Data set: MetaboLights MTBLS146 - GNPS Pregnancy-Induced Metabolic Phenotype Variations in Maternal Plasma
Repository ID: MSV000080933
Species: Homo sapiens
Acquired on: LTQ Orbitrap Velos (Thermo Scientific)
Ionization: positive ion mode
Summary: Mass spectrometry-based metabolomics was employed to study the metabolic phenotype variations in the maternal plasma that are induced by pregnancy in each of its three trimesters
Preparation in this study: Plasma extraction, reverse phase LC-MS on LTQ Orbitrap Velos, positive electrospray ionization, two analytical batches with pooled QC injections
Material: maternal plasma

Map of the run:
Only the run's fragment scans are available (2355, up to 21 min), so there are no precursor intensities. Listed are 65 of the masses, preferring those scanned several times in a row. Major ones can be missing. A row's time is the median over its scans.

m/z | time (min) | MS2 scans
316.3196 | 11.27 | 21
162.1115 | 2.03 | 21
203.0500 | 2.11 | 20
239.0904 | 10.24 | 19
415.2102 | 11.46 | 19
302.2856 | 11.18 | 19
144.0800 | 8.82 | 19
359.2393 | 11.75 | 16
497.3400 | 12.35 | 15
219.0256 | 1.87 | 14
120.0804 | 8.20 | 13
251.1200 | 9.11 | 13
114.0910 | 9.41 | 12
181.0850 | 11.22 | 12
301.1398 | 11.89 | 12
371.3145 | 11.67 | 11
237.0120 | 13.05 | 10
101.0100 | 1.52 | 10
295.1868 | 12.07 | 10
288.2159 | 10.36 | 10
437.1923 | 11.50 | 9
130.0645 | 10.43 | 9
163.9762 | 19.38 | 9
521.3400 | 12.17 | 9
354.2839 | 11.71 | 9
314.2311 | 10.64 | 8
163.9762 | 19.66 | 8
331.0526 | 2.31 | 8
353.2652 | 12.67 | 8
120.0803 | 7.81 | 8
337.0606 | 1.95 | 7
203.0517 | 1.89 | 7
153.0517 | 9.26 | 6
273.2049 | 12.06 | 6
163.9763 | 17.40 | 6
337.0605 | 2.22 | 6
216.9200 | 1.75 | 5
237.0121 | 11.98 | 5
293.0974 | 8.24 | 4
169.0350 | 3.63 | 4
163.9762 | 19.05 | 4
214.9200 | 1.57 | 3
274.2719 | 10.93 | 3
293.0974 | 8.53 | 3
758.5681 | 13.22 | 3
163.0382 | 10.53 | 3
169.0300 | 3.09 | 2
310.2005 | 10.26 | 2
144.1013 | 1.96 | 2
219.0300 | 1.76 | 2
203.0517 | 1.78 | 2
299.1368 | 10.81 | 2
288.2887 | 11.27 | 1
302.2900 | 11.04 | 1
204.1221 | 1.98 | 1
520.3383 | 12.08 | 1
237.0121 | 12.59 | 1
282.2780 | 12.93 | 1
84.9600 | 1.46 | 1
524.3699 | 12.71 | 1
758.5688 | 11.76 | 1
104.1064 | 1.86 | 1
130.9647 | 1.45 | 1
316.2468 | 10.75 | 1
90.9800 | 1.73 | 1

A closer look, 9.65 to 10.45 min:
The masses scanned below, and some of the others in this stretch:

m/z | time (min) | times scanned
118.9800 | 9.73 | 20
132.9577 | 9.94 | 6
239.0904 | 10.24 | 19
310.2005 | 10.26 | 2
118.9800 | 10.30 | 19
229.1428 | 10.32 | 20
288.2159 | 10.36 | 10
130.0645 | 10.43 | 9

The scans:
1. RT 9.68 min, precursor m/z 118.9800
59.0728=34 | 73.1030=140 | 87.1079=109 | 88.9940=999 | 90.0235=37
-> Reads as inorganic or metal-containing ion. This scan alone may not settle the call.

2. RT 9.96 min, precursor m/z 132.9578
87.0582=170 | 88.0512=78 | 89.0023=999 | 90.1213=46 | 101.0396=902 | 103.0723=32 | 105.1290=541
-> Reads as inorganic or metal-containing ion. This scan alone may not settle the call.

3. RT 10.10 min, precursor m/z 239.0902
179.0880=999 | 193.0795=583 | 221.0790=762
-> Tentative composition C12H15O5+. This scan alone may not settle the call. Some main peaks are unassigned, so the spectrum may be mixed.

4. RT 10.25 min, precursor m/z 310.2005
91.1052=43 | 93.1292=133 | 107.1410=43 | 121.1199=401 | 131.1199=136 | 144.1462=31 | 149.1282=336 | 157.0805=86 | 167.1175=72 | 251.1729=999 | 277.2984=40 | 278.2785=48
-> Tentative composition C15H29NNaO4+. Another ion of the same compound would help confirm this. Some main peaks are unassigned, so the spectrum may be mixed.

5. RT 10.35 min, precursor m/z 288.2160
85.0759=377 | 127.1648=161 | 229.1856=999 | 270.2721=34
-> Tentative composition C15H30NO4+. This scan alone may not settle the call. Some main peaks are unassigned, so the spectrum may be mixed.

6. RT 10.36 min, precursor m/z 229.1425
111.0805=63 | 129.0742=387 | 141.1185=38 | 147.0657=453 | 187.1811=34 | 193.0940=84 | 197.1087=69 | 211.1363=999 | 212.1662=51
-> Tentative composition C12H21O4+. This scan alone may not settle the call. Some main peaks are unassigned, so the spectrum may be mixed.

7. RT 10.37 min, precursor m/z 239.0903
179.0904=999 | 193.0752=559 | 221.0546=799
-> Tentative composition C12H15O5+. This scan alone may not settle the call. Some main peaks are unassigned, so the spectrum may be mixed.

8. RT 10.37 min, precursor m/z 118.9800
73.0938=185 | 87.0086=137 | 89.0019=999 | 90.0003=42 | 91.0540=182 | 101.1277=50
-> Reads as inorganic or metal-containing ion. This scan alone may not settle the call.

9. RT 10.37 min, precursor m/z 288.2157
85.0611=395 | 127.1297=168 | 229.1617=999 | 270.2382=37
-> Tentative composition C15H30NO4+. This scan alone may not settle the call. Some main peaks are unassigned, so the spectrum may be mixed.

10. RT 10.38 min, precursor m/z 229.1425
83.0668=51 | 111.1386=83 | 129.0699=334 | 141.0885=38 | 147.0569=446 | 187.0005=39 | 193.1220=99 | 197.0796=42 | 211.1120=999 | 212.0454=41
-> Composition C12H21O4+; not identified further. This scan alone may not settle the call. Some main peaks are unassigned, so the spectrum may be mixed.

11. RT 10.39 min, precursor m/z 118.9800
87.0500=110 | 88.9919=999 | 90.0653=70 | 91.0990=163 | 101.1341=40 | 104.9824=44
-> Reads as inorganic or metal-containing ion. This scan alone may not settle the call.

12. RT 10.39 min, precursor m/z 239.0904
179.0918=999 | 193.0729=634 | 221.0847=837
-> Tentative composition C12H15O5+. This scan alone may not settle the call. Some main peaks are unassigned, so the spectrum may be mixed.

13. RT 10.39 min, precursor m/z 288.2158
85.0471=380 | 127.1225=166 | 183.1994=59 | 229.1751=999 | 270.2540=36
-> Tentative composition C15H30NO4+. This scan alone may not settle the call. Some main peaks are unassigned, so the spectrum may be mixed.

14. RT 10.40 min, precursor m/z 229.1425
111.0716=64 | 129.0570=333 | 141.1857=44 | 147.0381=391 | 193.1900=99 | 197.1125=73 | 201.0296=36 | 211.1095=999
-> Tentative composition C12H21O4+. This scan alone may not settle the call. Some main peaks are unassigned, so the spectrum may be mixed.

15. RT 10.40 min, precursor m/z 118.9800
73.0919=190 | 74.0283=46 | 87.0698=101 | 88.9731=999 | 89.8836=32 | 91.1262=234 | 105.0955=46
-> Reads as inorganic or metal-containing ion. This scan alone may not settle the call.

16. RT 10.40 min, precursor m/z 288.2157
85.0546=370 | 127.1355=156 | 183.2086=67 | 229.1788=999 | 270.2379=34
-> Tentative composition C15H30NO4+. This scan alone may not settle the call.
Peak formulas, by exact mass:
  m/z 229.1788 C13H25O3+

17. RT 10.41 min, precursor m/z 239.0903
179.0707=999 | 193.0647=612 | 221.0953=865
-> Tentative composition C12H15O5+. This scan alone may not settle the call. Some main peaks are unassigned, so the spectrum may be mixed.

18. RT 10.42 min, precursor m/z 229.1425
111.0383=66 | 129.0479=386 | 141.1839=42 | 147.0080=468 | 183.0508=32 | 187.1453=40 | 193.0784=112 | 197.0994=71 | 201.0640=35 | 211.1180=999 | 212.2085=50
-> Tentative composition C12H21O4+. This scan alone may not settle the call. Some main peaks are unassigned, so the spectrum may be mixed.

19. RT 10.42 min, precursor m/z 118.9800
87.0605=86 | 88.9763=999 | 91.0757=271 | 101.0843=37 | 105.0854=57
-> Reads as inorganic or metal-containing ion. This scan alone may not settle the call.

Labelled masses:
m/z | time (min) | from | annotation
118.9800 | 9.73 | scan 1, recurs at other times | probably an inorganic or metal-containing ion (perhaps background, or a peak's tail)
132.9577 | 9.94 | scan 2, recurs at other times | probably an inorganic or metal-containing ion (perhaps background, or a peak's tail)
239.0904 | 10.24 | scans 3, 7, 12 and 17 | tentatively C12H15O5+ (the spectrum may be mixed)
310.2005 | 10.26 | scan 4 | tentatively C15H29NNaO4+ (the spectrum may be mixed)
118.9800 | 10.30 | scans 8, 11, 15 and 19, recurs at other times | probably an inorganic or metal-containing ion (perhaps background, or a peak's tail)
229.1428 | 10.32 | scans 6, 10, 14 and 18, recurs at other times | tentatively C12H21O4+ (the spectrum may be mixed) (perhaps background, or a peak's tail)
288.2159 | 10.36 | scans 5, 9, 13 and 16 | tentatively C15H30NO4+ (the spectrum may be mixed)
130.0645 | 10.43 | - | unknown